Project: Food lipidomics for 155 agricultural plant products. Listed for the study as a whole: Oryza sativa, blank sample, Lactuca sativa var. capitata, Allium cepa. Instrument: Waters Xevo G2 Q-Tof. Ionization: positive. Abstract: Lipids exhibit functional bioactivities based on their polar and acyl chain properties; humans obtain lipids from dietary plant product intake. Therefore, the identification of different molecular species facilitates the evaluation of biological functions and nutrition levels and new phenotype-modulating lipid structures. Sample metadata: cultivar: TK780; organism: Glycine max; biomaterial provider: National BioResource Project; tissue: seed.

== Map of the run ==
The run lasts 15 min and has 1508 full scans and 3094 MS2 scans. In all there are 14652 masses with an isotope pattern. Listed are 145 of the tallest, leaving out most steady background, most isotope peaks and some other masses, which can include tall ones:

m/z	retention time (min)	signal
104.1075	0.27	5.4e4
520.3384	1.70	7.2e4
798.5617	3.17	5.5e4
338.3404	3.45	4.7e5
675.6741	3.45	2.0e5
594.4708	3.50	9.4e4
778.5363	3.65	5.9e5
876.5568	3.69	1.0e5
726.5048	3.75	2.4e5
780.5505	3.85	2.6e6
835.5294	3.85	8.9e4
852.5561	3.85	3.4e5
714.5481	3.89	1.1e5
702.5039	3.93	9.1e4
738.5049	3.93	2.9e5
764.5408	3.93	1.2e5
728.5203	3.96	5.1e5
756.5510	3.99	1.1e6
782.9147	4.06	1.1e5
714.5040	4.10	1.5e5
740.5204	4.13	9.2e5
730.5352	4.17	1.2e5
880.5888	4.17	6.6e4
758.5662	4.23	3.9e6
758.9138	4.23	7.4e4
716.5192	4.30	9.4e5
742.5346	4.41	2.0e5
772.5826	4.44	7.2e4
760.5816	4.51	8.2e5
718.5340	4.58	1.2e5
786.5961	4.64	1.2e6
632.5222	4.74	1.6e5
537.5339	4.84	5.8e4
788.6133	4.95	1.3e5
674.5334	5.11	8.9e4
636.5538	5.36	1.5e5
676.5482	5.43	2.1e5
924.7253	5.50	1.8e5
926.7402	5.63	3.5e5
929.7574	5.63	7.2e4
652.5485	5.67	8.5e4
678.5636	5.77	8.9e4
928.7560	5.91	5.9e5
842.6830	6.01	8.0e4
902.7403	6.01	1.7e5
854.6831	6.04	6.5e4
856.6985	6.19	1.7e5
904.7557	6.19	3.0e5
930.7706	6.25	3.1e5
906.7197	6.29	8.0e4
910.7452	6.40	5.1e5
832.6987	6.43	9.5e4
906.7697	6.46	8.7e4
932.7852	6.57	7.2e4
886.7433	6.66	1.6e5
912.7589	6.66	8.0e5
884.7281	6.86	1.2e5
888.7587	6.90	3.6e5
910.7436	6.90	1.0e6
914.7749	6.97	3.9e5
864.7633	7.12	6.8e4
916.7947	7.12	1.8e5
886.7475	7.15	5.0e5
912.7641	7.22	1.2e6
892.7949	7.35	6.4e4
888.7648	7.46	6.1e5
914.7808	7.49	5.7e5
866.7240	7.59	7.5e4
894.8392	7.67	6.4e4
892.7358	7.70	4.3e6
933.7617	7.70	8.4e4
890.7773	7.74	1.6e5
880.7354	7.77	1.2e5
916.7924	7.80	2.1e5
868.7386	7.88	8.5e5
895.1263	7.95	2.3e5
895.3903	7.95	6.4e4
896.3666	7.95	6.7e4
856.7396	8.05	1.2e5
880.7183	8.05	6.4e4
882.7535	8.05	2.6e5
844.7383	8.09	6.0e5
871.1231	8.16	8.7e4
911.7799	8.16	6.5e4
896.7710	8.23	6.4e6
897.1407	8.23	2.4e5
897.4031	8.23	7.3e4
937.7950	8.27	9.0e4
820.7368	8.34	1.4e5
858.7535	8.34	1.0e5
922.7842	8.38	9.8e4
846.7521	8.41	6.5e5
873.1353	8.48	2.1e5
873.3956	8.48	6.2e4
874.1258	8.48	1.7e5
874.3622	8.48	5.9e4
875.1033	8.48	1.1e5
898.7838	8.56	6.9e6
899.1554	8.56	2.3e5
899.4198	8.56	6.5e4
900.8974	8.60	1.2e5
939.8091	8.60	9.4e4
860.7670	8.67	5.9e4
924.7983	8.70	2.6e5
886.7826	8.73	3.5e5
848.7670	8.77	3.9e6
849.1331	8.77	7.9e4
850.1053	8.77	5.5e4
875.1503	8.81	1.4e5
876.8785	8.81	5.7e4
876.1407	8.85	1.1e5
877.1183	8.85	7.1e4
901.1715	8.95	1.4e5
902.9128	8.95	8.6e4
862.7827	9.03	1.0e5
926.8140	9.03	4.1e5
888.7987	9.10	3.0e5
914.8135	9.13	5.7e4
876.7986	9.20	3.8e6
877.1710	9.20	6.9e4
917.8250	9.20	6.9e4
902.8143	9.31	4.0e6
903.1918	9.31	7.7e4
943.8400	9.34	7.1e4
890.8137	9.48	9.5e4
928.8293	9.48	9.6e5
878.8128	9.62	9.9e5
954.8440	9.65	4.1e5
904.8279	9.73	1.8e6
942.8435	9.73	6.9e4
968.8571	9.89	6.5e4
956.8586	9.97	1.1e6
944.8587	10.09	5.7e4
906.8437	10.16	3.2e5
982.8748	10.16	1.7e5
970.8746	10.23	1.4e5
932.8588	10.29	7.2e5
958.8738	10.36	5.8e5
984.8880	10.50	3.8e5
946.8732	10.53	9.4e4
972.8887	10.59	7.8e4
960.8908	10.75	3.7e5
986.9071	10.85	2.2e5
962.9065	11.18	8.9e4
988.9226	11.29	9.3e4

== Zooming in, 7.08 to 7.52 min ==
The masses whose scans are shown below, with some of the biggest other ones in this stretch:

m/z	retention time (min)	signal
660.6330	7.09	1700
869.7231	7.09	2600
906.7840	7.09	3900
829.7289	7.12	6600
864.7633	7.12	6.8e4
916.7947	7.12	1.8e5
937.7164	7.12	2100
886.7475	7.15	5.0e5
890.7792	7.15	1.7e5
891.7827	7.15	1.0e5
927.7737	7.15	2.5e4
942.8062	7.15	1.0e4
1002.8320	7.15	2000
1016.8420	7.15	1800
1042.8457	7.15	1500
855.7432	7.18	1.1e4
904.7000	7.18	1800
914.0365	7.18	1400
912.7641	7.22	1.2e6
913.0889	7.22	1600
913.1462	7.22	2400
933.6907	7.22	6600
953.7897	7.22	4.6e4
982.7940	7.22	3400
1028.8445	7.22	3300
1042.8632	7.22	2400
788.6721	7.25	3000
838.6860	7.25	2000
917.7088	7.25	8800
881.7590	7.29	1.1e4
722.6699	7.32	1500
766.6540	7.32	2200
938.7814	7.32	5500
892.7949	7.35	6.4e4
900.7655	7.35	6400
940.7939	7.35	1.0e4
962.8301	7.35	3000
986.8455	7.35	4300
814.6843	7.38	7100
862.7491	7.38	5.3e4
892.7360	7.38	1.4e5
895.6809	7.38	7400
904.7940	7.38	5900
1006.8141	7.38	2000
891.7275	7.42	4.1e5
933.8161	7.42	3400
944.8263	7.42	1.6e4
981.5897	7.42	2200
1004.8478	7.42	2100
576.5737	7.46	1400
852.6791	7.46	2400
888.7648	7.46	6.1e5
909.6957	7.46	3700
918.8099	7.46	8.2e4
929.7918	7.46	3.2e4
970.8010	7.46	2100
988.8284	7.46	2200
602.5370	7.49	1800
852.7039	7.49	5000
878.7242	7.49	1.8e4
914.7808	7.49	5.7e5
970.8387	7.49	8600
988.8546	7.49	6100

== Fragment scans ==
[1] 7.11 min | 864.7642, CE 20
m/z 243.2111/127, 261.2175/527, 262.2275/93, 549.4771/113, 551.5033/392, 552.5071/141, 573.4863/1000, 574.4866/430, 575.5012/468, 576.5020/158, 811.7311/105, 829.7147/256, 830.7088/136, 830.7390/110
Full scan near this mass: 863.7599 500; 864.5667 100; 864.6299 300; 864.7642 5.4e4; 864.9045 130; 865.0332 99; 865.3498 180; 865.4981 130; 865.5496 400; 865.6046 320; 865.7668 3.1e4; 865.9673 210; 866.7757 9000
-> Ion formula C53H102NO7+; adduct and structure open. Some main peaks are unassigned, so the spectrum may be mixed.

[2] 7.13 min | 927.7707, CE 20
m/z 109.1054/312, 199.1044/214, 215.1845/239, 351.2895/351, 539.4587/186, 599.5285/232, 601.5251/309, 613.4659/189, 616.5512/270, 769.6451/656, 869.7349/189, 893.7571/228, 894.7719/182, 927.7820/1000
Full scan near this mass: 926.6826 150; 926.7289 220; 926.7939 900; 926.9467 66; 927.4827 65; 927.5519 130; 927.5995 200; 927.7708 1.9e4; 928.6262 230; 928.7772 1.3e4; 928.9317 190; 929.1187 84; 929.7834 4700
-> Ion formula C57H103N2O7+; adduct and structure open. Another ion of the same compound would help confirm this.
Peak assignments: m/z 351.2895 C22H39O3+ | m/z 539.4587 C35H59N2O2+ | m/z 616.5512 C36H74NO6+ | m/z 769.6451 C48H85N2O5+ | m/z 869.7349 C54H97N2O6+ (C3H6O lost) | m/z 927.7820 C57H103N2O7+ (precursor)

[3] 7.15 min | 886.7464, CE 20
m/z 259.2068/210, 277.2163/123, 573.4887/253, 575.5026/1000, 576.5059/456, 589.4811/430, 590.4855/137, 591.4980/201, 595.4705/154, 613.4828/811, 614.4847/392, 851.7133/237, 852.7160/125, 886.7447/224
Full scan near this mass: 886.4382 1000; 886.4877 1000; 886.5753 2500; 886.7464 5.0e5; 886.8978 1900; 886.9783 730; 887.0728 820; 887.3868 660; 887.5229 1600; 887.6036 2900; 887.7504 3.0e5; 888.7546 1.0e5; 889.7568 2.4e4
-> C55H100NO7+; most likely C55H96O7 as [M+NH4]+. No structure assigned.
Peak assignments: m/z 259.2068 C18H27O+ | m/z 277.2163 C18H29O2+ | m/z 573.4887 C37H65O4+ | m/z 575.5026 C37H67O4+ | m/z 589.4811 C37H65O5+ | m/z 591.4980 C37H67O5+ | m/z 613.4828 C39H65O5+ | m/z 851.7133 C55H95O6+ (H2O + NH3 lost) | m/z 852.7160 C55H96O6+• | m/z 886.7447 C55H100NO7+ (precursor)

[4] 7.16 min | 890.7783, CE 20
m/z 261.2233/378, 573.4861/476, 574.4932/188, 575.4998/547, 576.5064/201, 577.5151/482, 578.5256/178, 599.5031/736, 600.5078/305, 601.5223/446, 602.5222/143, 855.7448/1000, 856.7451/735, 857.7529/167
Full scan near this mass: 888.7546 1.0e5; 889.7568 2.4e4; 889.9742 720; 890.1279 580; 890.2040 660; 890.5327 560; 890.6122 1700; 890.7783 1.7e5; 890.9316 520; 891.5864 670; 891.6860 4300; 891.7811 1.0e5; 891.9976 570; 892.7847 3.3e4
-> Ion formula probably C55H104NO7+.
Peak assignments: m/z 573.4861 C37H65O4+ | m/z 574.4932 C37H66O4+• | m/z 575.4998 C37H67O4+ | m/z 601.5223 C39H69O4+ | m/z 855.7448 C55H99O6+ (H2O + NH3 lost)

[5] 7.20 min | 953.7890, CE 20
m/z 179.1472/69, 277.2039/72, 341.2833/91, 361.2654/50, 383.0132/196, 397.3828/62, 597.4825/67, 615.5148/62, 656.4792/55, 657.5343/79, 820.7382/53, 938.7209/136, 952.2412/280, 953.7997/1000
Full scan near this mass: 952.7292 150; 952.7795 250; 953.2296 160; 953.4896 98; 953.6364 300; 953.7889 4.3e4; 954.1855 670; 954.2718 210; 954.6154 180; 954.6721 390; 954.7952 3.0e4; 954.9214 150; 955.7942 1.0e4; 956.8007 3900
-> Ion formula C59H105N2O7+; adduct and structure open. Another ion of the same compound would help confirm this.

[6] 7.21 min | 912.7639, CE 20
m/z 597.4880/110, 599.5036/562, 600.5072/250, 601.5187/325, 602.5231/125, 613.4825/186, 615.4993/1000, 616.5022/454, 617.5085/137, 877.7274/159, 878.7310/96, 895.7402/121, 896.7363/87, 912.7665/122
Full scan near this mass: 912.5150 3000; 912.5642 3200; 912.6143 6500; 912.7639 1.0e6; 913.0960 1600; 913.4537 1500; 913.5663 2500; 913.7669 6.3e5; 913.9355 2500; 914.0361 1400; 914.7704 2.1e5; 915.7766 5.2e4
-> Ion formula probably C57H102NO7+.
Peak assignments: m/z 597.4880 C39H65O4+ | m/z 599.5036 C39H67O4+ | m/z 601.5187 C39H69O4+ | m/z 613.4825 C39H65O5+ | m/z 615.4993 C39H67O5+ | m/z 877.7274 C57H97O6+ (H2O + NH3 lost) | m/z 895.7402 C57H99O7+ (NH3 lost) | m/z 896.7363 C56H98NO7+ (CH4 lost) | m/z 912.7665 C57H102NO7+ (precursor)

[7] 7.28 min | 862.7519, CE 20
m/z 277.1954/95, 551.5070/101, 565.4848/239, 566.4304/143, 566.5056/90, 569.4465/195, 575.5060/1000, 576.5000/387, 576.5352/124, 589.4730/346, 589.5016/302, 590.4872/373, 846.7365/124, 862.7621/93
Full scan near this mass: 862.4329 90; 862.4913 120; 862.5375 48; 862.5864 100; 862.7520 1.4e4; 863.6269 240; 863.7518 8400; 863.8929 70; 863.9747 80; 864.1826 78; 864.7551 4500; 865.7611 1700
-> Ion formula C53H100NO7+; adduct and structure open. This scan alone may not settle the call.
Peak assignments: m/z 277.1954 C21H25+ | m/z 551.5070 C35H67O4+ | m/z 565.4848 C35H65O5+ | m/z 575.5060 C37H67O4+ | m/z 576.5000 C36H66NO4+ | m/z 576.5352 C37H70NO3+ | m/z 589.4730 C36H63NO5+• | m/z 589.5016 C34H69O7+ | m/z 590.4872 C37H66O5+•

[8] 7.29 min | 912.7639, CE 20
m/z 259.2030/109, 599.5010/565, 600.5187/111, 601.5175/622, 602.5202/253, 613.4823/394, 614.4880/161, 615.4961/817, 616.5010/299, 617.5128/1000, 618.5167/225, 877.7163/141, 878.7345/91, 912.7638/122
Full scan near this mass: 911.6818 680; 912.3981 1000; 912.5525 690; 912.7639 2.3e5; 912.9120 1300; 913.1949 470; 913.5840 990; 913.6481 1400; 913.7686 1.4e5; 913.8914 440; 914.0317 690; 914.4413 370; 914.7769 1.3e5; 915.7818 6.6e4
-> Ion formula probably C57H102NO7+.
Peak assignments: m/z 599.5010 C39H67O4+ | m/z 600.5187 C35H70NO6+ | m/z 601.5175 C39H69O4+ | m/z 613.4823 C39H65O5+ | m/z 615.4961 C39H67O5+ | m/z 617.5128 C39H69O5+ | m/z 912.7638 C57H102NO7+ (precursor)

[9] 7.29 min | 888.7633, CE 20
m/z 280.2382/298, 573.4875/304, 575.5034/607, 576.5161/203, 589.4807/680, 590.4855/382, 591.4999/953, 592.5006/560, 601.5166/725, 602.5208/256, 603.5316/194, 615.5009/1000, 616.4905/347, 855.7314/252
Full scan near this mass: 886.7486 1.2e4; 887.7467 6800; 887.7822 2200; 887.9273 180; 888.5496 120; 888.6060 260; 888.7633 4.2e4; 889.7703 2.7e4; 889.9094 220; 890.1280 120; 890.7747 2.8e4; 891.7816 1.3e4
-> Ion formula probably C55H102NO7+.
Peak assignments: m/z 573.4875 C37H65O4+ | m/z 575.5034 C37H67O4+ | m/z 589.4807 C37H65O5+ | m/z 591.4999 C37H67O5+ | m/z 601.5166 C39H69O4+ | m/z 603.5316 C39H71O4+ | m/z 615.5009 C39H67O5+ | m/z 616.4905 C38H66NO5+ | m/z 855.7314 C54H97NO6+•

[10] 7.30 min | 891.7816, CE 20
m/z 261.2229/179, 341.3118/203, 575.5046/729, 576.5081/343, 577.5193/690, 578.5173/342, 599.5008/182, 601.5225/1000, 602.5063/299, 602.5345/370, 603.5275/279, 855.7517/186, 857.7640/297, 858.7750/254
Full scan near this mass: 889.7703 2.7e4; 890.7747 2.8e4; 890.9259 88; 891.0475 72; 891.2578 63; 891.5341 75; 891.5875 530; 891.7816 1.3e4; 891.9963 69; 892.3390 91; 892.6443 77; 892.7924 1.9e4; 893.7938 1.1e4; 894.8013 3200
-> Ion formula C55H104NO7+; adduct and structure open. Likely class: Glycerolipids. The selected precursor is its M+1 isotope peak.

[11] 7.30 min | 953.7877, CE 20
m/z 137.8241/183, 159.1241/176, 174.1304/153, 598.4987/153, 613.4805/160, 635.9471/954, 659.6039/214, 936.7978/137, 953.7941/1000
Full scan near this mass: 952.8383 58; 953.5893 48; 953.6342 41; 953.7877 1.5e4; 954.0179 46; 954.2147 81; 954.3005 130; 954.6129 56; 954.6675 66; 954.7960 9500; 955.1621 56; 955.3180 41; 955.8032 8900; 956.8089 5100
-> Ion formula C59H105N2O7+; adduct and structure open. Another ion of the same compound would help confirm this.

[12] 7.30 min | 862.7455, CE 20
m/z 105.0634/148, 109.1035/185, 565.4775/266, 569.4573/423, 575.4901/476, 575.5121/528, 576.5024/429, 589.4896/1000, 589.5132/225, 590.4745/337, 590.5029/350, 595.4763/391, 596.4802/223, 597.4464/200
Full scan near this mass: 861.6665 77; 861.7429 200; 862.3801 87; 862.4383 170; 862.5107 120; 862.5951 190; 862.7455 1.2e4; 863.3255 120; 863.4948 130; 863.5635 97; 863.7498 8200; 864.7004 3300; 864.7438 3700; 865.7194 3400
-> Ion formula C53H100NO7+; adduct and structure open. This scan alone may not settle the call.
Peak assignments: m/z 575.4901 C33H67O7+ | m/z 576.5024 C36H66NO4+ | m/z 590.4745 C36H64NO5+ | m/z 590.5029 C33H68NO7+

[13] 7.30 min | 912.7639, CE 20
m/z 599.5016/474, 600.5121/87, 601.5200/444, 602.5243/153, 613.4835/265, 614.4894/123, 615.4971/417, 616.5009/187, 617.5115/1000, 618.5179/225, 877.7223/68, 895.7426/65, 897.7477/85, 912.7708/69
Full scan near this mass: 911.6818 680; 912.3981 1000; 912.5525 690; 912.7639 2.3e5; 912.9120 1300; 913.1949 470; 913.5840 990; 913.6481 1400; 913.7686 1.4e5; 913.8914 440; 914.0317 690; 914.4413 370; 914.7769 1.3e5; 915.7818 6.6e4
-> Ion formula probably C57H102NO7+.
Peak assignments: m/z 599.5016 C39H67O4+ | m/z 601.5200 C39H69O4+ | m/z 613.4835 C39H65O5+ | m/z 615.4971 C39H67O5+ | m/z 617.5115 C39H69O5+ | m/z 618.5179 C39H70O5+• | m/z 895.7426 C57H99O7+ (NH3 lost) | m/z 912.7708 C57H102NO7+ (precursor)

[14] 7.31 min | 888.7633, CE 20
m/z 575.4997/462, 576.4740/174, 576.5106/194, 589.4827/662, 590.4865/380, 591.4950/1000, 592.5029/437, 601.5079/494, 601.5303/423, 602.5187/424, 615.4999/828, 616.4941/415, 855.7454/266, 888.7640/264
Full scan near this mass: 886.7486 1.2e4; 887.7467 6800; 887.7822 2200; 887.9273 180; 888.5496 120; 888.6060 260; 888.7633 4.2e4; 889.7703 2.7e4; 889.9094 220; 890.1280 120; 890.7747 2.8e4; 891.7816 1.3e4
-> Ion formula probably C55H102NO7+. Likely class: Glycerolipids.
Peak assignments: m/z 576.4740 C36H64O5+• | m/z 576.5106 C37H68O4+• | m/z 589.4827 C37H65O5+ | m/z 591.4950 C37H67O5+ | m/z 592.5029 C37H68O5+• | m/z 601.5079 C38H67NO4+• | m/z 615.4999 C39H67O5+ | m/z 616.4941 C38H66NO5+ | m/z 888.7640 C55H102NO7+ (precursor)

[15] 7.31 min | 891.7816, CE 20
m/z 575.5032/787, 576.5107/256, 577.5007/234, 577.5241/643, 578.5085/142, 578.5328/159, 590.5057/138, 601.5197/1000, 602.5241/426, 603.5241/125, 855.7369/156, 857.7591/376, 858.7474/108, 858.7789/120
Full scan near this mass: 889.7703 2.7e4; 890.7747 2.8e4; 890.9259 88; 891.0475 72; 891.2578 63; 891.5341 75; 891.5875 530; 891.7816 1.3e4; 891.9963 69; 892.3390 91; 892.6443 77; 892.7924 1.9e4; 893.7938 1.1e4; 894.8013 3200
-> Ion formula probably C55H104NO7+.

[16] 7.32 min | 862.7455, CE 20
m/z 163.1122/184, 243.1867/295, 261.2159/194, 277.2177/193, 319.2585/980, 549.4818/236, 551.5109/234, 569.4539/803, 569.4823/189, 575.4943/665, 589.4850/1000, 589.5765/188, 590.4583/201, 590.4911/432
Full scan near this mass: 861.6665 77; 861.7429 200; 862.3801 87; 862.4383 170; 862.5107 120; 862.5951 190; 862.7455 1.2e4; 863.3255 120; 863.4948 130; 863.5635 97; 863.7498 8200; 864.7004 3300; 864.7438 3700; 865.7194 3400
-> Ion formula C53H100NO7+; adduct and structure open. This scan alone may not settle the call.

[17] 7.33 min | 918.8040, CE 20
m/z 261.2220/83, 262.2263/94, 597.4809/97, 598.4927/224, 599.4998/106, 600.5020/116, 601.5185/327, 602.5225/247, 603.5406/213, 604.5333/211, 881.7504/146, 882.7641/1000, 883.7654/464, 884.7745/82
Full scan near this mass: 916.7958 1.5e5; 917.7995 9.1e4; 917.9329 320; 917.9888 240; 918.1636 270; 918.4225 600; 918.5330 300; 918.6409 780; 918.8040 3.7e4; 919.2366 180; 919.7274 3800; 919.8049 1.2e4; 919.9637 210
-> Ion formula C57H106NO7+; adduct and structure open. The selected precursor is its M+2 isotope peak.

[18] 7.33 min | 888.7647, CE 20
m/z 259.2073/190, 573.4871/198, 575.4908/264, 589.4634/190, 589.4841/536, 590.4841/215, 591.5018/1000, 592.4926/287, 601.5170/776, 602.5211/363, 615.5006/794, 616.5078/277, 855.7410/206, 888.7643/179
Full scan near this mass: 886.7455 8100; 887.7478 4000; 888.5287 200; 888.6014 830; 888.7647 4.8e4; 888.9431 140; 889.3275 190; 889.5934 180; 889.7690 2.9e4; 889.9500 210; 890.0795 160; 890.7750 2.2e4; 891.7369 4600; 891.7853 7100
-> Ion formula probably C55H102NO7+. This scan alone may not settle the call.
Peak assignments: m/z 259.2073 C18H27O+ | m/z 573.4871 C37H65O4+ | m/z 589.4841 C37H65O5+ | m/z 591.5018 C37H67O5+ | m/z 592.4926 C36H66NO5+ | m/z 601.5170 C39H69O4+ | m/z 615.5006 C39H67O5+ | m/z 616.5078 C39H68O5+• | m/z 888.7643 C55H102NO7+ (precursor)

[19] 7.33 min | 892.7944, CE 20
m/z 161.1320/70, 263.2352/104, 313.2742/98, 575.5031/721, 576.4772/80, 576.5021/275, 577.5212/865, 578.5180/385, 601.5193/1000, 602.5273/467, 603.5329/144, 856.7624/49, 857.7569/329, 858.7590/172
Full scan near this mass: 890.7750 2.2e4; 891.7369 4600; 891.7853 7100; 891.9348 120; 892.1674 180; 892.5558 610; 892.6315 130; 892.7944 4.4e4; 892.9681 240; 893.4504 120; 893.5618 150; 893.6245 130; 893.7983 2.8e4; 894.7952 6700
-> Ion formula C55H106NO7+; adduct and structure open. Likely class: Glycerolipids.
Peak assignments: m/z 161.1320 C12H17+ | m/z 313.2742 C19H37O3+ | m/z 575.5031 C37H67O4+ | m/z 576.5021 C36H66NO4+ | m/z 577.5212 C37H69O4+ | m/z 578.5180 C36H68NO4+ | m/z 602.5273 C39H70O4+• | m/z 857.7569 C55H101O6+ (H2O + NH3 lost) | m/z 858.7590 C54H100NO6+

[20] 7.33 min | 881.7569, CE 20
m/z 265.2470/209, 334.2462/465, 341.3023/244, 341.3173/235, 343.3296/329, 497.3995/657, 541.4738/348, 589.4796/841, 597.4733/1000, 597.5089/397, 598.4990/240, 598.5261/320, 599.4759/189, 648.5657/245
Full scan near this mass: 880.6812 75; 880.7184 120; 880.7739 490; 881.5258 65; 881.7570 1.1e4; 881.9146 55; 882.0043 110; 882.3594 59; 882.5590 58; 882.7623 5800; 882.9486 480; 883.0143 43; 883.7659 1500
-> Ion formula probably C57H101O6+. This scan alone may not settle the call.

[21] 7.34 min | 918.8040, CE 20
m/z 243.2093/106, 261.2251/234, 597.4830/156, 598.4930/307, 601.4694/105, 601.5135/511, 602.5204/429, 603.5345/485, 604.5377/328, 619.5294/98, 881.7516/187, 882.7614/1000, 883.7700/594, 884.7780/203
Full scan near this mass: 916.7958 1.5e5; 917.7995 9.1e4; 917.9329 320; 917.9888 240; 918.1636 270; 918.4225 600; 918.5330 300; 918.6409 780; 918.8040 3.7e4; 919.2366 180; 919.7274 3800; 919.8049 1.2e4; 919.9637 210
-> Ion formula C57H106NO7+; adduct and structure open. The selected precursor is its M+2 isotope peak.

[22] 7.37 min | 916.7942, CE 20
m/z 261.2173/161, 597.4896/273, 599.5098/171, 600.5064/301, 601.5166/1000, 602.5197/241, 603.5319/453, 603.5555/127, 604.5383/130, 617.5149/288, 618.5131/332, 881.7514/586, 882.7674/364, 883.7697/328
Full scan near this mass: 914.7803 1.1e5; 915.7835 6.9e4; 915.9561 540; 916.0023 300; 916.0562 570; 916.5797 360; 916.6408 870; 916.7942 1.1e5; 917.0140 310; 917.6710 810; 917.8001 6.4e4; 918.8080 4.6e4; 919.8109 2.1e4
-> Ion formula C57H106NO7+; adduct and structure open.
Peak assignments: m/z 601.5166 C39H69O4+ | m/z 603.5319 C39H71O4+ | m/z 603.5555 C36H75O6+ | m/z 617.5149 C39H69O5+ | m/z 618.5131 C38H68NO5+ | m/z 882.7674 C57H102O6+•

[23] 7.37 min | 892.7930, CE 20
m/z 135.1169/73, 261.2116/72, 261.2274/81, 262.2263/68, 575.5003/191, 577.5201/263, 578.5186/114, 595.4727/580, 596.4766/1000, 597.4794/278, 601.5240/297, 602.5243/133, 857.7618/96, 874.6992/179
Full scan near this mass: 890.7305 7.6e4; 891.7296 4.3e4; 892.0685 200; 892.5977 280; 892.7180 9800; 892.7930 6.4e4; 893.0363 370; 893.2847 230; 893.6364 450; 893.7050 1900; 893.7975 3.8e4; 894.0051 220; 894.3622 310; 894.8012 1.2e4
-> Ion formula probably C55H106NO7+. This scan alone may not settle the call. Some main peaks are unassigned, so the spectrum may be mixed.

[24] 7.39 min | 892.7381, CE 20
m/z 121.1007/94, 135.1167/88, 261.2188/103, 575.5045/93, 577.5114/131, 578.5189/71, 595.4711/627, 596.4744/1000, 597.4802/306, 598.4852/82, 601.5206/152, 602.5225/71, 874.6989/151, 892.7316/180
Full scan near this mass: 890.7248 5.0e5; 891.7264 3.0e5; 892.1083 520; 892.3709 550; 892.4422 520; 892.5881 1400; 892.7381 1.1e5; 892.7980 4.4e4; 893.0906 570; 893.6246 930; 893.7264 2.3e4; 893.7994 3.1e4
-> TG 54:8, C57H94O6, [M+NH4]+ (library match).
Peak assignments: m/z 121.1007 C9H13+ | m/z 135.1167 C10H15+ | m/z 595.4711 C39H63O4+ | m/z 892.7316 C57H98NO6+ (precursor)

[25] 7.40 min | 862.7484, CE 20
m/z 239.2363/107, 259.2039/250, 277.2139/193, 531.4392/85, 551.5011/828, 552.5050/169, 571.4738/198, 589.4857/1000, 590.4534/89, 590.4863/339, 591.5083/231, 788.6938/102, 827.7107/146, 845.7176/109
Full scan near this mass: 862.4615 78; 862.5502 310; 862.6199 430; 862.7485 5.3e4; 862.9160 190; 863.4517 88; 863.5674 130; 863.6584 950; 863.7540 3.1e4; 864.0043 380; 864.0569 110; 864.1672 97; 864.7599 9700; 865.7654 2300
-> Ion formula C53H100NO7+; adduct and structure open. Likely class: Glycerolipids.
Peak assignments: m/z 239.2363 C16H31O+ | m/z 531.4392 C34H59O4+ | m/z 551.5011 C35H67O4+ | m/z 589.4857 C37H65O5+ | m/z 827.7107 C53H95O6+ (H2O + NH3 lost) | m/z 845.7176 C53H97O7+ (NH3 lost)

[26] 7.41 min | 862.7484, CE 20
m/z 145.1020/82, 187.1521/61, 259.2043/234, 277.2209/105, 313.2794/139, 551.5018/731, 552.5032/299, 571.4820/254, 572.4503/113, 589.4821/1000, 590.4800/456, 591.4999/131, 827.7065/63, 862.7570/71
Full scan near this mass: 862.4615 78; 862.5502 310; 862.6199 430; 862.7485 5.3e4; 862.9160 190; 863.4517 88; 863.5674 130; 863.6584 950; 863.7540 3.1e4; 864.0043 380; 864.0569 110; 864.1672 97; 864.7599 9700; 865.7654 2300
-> Ion formula C53H100NO7+; adduct and structure open. Likely class: Glycerolipids.
Peak assignments: m/z 145.1020 C11H13+ | m/z 259.2043 C18H27O+ | m/z 551.5018 C35H67O4+ | m/z 572.4503 C32H62NO7+ | m/z 589.4821 C37H65O5+ | m/z 590.4800 C36H64NO5+ | m/z 591.4999 C37H67O5+ | m/z 862.7570 C53H100NO7+ (precursor)

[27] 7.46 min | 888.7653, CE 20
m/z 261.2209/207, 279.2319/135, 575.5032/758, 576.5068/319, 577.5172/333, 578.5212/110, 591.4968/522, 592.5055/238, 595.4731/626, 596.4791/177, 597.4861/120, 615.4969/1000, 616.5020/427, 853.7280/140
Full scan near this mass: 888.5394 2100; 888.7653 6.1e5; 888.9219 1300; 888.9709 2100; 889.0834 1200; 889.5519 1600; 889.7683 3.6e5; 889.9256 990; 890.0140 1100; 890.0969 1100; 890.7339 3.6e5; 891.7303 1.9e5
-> Tentative: TG 52:4;O (C55H98O7, [M+NH4]+).
Peak assignments: m/z 261.2209 C18H29O+ | m/z 279.2319 C18H31O2+ | m/z 575.5032 C37H67O4+ | m/z 591.4968 C37H67O5+ | m/z 615.4969 C39H67O5+

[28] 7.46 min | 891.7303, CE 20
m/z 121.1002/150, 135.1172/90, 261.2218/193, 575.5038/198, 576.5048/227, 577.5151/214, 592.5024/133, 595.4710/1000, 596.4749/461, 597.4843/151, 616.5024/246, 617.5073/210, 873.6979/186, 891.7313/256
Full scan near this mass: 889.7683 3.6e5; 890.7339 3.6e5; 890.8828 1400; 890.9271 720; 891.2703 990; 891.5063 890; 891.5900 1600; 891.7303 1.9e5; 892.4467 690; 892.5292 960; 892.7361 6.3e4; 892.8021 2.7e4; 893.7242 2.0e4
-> By mass alone: 135.1172 C10H15+.

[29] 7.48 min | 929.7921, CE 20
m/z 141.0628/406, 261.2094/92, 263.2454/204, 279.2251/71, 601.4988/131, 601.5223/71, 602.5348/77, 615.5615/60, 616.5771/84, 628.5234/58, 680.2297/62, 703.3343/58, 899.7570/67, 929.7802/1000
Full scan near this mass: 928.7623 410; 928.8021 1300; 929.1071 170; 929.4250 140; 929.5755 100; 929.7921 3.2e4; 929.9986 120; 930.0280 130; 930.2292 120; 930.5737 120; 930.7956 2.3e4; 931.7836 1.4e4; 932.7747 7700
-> Ion formula probably C57H105N2O7+. Another ion of the same compound would help confirm this.

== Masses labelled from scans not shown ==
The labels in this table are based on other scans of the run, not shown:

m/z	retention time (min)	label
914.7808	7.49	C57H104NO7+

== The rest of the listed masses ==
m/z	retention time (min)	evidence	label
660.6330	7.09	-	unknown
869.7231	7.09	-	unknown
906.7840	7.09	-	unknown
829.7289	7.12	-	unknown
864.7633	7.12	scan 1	probably C53H102NO7+ (the spectrum may be mixed)
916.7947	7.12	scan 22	C57H106NO7+
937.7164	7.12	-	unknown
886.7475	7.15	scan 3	probably C55H96O7 [M+NH4]+
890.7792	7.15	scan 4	tentatively C55H104NO7+
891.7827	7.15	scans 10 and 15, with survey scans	probably an isotope peak of 890.7792
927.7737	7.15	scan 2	probably C57H103N2O7+
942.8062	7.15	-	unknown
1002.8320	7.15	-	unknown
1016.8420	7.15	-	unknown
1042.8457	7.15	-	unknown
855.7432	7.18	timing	probably an in-source fragment of the molecule that gives 890.7792 (tentatively C55H104NO7+)
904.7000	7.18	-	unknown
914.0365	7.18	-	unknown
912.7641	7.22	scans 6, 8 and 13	tentatively C57H102NO7+
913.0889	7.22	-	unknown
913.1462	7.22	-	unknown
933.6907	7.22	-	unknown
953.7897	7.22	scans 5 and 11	probably C59H105N2O7+
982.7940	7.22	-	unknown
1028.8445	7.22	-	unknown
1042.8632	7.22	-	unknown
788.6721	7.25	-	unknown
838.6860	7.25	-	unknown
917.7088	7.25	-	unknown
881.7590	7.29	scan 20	tentatively C57H101O6+
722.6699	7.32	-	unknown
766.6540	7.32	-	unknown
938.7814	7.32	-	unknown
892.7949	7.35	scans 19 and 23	C55H106NO7+
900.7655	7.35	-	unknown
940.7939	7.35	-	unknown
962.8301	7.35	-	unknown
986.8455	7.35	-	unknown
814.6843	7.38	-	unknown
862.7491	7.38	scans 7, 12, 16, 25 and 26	probably C53H100NO7+
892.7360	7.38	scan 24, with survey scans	probably an isotope peak of 890.7280, and not the ion that its scan alone suggests
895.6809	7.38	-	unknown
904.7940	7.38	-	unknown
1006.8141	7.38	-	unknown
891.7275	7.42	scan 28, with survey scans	probably an isotope peak of 890.7280
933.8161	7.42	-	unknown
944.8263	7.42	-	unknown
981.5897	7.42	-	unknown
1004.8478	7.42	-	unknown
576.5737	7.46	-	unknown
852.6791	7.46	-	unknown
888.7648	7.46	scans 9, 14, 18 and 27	tentatively TG 52:4;O or an isomer, C55H98O7 [M+NH4]+
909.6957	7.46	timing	probably [M+K]+ of the molecule that gives 888.7648 (tentatively TG 52:4;O or an isomer)
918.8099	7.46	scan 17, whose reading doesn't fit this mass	unknown
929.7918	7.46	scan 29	tentatively C57H105N2O7+
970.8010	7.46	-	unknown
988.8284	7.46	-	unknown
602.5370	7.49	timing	probably an in-source fragment of the molecule that gives 929.7918 (tentatively C57H105N2O7+)
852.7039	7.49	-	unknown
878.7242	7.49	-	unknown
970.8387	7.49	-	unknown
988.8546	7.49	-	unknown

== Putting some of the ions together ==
- At 7.46 min, 2 masses probably come from one molecule, tentatively TG 52:4;O or an isomer (C55H98O7): 888.7648 [M+NH4]+ and 909.6957 [M+K]+.